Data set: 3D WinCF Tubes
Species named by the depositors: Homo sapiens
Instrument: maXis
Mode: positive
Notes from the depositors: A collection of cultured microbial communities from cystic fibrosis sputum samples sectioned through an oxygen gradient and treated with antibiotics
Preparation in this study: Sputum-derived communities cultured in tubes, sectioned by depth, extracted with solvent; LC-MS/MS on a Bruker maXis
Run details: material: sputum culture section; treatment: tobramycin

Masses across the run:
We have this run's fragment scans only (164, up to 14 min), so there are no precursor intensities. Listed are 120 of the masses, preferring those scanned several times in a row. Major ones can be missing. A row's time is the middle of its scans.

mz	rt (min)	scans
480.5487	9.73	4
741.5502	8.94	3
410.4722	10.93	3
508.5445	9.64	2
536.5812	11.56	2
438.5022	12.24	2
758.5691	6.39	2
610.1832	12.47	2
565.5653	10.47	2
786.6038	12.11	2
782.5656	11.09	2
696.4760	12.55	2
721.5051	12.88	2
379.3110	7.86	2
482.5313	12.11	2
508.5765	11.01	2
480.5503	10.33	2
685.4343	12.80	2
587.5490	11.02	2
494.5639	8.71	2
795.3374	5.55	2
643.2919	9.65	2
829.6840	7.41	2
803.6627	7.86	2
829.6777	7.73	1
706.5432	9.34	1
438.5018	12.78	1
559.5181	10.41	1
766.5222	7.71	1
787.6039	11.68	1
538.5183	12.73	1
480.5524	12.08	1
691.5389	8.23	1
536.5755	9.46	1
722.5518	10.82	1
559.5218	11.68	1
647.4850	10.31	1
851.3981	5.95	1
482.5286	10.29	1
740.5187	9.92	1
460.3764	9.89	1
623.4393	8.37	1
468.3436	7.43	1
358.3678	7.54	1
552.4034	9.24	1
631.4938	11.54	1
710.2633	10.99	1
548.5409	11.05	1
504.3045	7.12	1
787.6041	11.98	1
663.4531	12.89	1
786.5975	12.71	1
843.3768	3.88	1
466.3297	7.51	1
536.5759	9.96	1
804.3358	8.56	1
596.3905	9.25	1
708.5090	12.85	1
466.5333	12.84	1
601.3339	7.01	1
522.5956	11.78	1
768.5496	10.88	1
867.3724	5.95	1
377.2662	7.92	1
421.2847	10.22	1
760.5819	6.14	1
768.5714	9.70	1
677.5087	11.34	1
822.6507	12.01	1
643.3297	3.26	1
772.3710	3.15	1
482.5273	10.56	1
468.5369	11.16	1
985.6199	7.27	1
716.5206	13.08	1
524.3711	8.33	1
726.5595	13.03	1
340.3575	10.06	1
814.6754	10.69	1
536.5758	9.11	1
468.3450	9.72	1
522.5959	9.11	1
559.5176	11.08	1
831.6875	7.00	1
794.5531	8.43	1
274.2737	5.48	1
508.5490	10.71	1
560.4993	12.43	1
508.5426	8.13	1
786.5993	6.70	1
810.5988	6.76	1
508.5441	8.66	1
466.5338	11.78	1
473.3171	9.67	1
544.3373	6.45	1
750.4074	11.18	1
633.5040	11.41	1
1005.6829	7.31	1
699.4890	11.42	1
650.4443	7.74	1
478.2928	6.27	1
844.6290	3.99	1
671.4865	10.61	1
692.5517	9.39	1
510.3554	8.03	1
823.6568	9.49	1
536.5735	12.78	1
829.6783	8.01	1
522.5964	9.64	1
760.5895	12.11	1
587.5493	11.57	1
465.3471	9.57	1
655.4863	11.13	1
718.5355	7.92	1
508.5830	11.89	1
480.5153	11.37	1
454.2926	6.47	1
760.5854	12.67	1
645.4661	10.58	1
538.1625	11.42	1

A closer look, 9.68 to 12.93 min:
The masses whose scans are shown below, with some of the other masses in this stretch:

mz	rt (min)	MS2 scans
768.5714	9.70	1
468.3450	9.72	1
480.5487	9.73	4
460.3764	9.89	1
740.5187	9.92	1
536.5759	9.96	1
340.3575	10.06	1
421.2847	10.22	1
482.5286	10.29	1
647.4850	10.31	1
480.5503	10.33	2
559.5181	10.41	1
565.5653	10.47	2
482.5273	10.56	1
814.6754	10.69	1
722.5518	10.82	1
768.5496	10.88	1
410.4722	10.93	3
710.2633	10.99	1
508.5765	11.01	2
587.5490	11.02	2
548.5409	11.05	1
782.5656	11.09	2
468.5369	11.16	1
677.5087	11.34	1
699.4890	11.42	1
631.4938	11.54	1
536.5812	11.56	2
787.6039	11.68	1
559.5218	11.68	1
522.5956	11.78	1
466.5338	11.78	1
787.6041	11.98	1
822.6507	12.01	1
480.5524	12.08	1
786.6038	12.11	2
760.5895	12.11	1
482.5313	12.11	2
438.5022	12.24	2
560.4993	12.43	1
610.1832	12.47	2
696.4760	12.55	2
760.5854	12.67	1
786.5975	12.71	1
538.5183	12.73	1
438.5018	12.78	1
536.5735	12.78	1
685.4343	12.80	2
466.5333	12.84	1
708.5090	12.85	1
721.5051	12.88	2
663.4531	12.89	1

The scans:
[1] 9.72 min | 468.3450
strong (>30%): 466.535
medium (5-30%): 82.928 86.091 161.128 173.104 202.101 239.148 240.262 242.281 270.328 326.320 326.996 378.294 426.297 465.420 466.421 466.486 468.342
Precursor loses C3H6 to 426.297. No confident formula. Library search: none.

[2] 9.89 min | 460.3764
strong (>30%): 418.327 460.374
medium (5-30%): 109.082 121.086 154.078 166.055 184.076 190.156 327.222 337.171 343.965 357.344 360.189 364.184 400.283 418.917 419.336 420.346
Precursor loses C3H6 to 418.327. Fragments with one fitting formula: 121.086 C5H13O3+. Ranked ion formulas (unconfirmed): C29H50NO3+, score 0.20. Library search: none.

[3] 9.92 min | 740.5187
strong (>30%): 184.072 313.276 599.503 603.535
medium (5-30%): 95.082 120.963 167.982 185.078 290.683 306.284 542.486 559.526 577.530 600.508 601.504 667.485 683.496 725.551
Best ion formula, uncertain: C41H75NO8P+.
Fragment ions: 683.496 C39H72O7P+ | 603.535 C39H71O4+ | 600.508 C35H71NO4P+ | 599.503 C39H67O4+ | 559.526 C34H71O5+

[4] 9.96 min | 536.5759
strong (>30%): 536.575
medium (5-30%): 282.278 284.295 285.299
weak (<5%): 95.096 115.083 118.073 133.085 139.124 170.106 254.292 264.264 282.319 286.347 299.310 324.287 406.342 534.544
Best ion formula, uncertain: C36H74NO+.

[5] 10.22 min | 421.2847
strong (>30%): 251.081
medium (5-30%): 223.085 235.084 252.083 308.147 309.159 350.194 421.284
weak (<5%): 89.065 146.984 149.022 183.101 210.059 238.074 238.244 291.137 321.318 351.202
Likely formula C27H36N2O2 ([M+H]+, ion C27H37N2O2+). A better scan would help confirm this.
Fragment ions: 421.284 precursor | 309.159 C19H21N2O2+ | 251.081 C15H11N2O2+ | 235.084 C15H11N2O+ | 223.085 C14H11N2O+
Structure candidates for C27H36N2O2 [M+H]+, most likely first: 0.24 1-(2-ethylhexylamino)-4-(pentylamino)anthracene-9,10-dione, CCCCCNc1ccc(NCC(CC)CCCC)c2c1C(=O)c1ccccc1C2=O | 0.11 CCCCC(CC)CNc1ccc(NCCC(C)C)c2c1C(=O)c1ccccc1C2=O | 0.65 other

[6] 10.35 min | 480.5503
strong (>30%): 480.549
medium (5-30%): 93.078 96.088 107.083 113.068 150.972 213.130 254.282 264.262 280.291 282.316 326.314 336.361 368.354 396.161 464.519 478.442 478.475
Best ion formula, uncertain: C33H70N+.

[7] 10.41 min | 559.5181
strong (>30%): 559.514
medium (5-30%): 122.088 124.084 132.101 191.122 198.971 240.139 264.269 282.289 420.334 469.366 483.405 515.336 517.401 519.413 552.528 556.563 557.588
The ion is C34H68N2NaO2+. Another ion of the same compound would help confirm this.

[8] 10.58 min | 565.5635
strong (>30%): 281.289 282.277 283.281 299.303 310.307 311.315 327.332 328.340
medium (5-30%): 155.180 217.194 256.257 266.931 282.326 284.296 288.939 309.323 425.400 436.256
Best ion formula, uncertain: C36H73N2O2+.
Fragment ions: 310.307 C20H40NO+ | 309.323 C20H41N2+ | 299.303 C18H39N2O+ | 284.296 C18H38NO+ | 282.277 C18H36NO+ | 217.194 C16H25+ | 155.180 C11H23+
Structure candidates for C36H72N2O2 [M+H]+, most likely first: 0.20 N-[2-(hexadecanoylamino)ethyl]octadecanamide, CCCCCCCCCCCCCCCCCC(=O)NCCNC(=O)CCCCCCCCCCCCCCC | 0.14 N-[4-(hexadecanoylamino)butyl]hexadecanamide, CCCCCCCCCCCCCCCC(=O)NCCCCNC(=O)CCCCCCCCCCCCCCC | 0.66 other

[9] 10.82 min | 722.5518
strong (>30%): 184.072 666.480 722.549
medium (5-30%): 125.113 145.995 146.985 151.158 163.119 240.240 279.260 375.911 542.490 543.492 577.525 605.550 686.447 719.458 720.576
Precursor loses C6H12O6 to 542.490. No confident formula. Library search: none.

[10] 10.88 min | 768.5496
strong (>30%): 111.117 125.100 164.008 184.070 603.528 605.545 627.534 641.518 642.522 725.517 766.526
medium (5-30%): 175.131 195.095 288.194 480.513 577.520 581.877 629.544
Fragments with one fitting formula: 111.117 C8H15+. No confident formula. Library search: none.

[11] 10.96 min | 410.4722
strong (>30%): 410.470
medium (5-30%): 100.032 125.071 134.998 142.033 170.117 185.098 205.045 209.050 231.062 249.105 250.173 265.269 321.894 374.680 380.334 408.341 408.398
Best ion formula, uncertain: C28H60N+. A better scan would help confirm this.

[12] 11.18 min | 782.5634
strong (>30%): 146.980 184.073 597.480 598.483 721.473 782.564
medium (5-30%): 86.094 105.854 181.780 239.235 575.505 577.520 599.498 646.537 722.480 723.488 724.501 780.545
Likely the lipid PC 36:4 (C44H80NO8P, [M+H]+).
Fragment ions: 782.564 precursor | 723.488 C41H72O8P+ | 646.537 C40H72NO5+ | 597.480 C32H70O7P+ | 575.505 C37H67O4+ | 239.235 C16H31O+

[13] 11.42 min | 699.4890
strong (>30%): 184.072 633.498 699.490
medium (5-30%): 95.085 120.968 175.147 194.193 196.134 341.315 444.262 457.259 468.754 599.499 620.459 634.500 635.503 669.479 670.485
Precursor loses CH2O to 669.479. Ranked ion formulas (unconfirmed): C37H73NaO8P+, score 0.22. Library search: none.

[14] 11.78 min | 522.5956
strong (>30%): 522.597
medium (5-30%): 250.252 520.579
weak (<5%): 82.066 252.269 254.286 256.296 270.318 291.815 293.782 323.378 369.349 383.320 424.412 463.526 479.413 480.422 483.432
Best ion formula, uncertain: C36H76N+.

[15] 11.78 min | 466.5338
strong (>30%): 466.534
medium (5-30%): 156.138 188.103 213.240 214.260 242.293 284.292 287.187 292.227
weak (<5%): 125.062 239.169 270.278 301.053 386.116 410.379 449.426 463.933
Best ion formula, uncertain: C32H68N+. A better scan would help confirm this.

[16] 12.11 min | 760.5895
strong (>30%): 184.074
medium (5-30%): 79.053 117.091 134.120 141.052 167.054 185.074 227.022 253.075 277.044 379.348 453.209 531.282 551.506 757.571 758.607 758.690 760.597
Best ion formula, uncertain: C42H83NO8P+.
Fragment ions: 551.506 C35H67O4+ | 277.044 C10H14O7P+ | 117.091 C6H13O2+ | 79.053 C6H7+

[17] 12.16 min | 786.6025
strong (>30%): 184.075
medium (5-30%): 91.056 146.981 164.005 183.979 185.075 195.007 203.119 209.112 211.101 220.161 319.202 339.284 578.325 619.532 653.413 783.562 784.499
Best ion formula, uncertain: C44H85NO8P+.

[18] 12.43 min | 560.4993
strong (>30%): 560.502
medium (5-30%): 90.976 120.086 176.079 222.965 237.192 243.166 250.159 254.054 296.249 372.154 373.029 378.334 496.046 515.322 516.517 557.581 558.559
The ion is C34H67NNaO3+. Another ion of the same compound would help confirm this.

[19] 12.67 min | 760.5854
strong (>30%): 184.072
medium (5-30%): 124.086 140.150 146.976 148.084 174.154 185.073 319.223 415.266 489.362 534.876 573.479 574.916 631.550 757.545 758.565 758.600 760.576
Likely the lipid PC 34:1 (C42H82NO8P, [M+H]+).
Fragment ions: 760.576 precursor | 319.223 C20H31O3+

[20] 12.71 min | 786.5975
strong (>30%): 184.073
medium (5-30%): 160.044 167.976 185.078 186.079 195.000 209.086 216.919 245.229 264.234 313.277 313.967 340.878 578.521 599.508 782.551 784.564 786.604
Best ion formula, uncertain: C44H85NO8P+.
Fragment ions: 786.604 precursor | 578.521 C33H73NO4P+ | 264.234 C17H30NO+

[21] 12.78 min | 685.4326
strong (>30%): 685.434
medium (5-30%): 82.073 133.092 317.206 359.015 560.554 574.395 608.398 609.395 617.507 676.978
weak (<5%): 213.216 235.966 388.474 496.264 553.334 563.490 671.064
Best ion formula, uncertain: C42H63NaO4P+. Another ion of the same compound would help confirm this.

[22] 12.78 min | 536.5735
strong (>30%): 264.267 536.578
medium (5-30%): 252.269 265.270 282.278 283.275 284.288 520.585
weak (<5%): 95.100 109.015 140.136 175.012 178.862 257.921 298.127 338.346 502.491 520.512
Ranked ion formulas (unconfirmed): C36H74NO+, score 0.22. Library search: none.

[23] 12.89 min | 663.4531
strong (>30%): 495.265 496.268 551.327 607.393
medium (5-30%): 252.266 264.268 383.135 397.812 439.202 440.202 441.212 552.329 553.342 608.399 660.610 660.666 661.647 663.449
Tentatively Tris(2,4-di-tert-butylphenyl)phosphate, CC(C)(C)c1ccc(OP(=O)(Oc2ccc(C(C)(C)C)cc2C(C)(C)C)Oc2ccc(C(C)(C)C)cc2C(C)(C)C)c(C(C)(C)C)c1 (C42H63O4P, [M+H]+). Likely class: Organic phosphoric acids and derivatives.
Fragment ions: 663.449 precursor | 607.393 C38H56O4P+ | 553.342 C34H50O4P+ | 551.327 C34H48O4P+ | 495.265 C30H40O4P+ | 439.202 C26H32O4P+
Structure candidates for C42H63O4P [M+H]+, most likely first: 0.60 Tris(2,4-di-tert-butylphenyl)phosphate, CC(C)(C)c1ccc(OP(=O)(Oc2ccc(C(C)(C)C)cc2C(C)(C)C)Oc2ccc(C(C)(C)C)cc2C(C)(C)C)c(C(C)(C)C)c1 | 0.40 other

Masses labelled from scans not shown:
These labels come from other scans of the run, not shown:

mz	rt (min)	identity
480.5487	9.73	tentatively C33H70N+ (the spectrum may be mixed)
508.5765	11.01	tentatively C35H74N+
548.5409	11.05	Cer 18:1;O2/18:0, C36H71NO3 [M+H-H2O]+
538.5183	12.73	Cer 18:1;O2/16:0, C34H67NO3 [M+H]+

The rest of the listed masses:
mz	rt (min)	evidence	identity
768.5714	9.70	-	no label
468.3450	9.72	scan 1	no label
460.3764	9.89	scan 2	no label
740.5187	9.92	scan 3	tentatively C41H75NO8P+
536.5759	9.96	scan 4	tentatively C36H74NO+
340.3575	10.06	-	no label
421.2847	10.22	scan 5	probably C27H36N2O2 [M+H]+
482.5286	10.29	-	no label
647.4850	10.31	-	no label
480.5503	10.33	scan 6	tentatively C33H70N+
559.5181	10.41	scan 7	probably C34H68N2NaO2+
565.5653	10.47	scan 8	tentatively C36H73N2O2+
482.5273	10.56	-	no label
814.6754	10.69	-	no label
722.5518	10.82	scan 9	no label
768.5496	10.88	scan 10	no label
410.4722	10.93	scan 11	tentatively C28H60N+
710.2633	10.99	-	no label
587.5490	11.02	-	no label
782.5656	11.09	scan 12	likely PC 36:4, C44H80NO8P [M+H]+
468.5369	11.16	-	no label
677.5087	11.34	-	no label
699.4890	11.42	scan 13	no label
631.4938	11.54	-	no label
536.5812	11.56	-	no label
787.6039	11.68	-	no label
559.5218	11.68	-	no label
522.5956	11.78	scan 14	tentatively C36H76N+
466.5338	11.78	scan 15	tentatively C32H68N+
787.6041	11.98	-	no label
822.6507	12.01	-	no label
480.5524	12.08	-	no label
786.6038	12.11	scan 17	tentatively C44H85NO8P+
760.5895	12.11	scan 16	tentatively C42H83NO8P+
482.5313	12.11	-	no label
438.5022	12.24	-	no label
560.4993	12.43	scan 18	probably C34H67NNaO3+
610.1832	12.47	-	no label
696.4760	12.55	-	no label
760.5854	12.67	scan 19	likely PC 34:1, C42H82NO8P [M+H]+
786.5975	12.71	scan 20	tentatively C44H85NO8P+
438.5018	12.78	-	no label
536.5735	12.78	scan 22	no label
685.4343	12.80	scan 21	tentatively C42H63NaO4P+
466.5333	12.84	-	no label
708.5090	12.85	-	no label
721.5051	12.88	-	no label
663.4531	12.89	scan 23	tentatively Tris(2,4-di-tert-butylphenyl)phosphate, C42H63O4P [M+H]+, usually a lab contaminant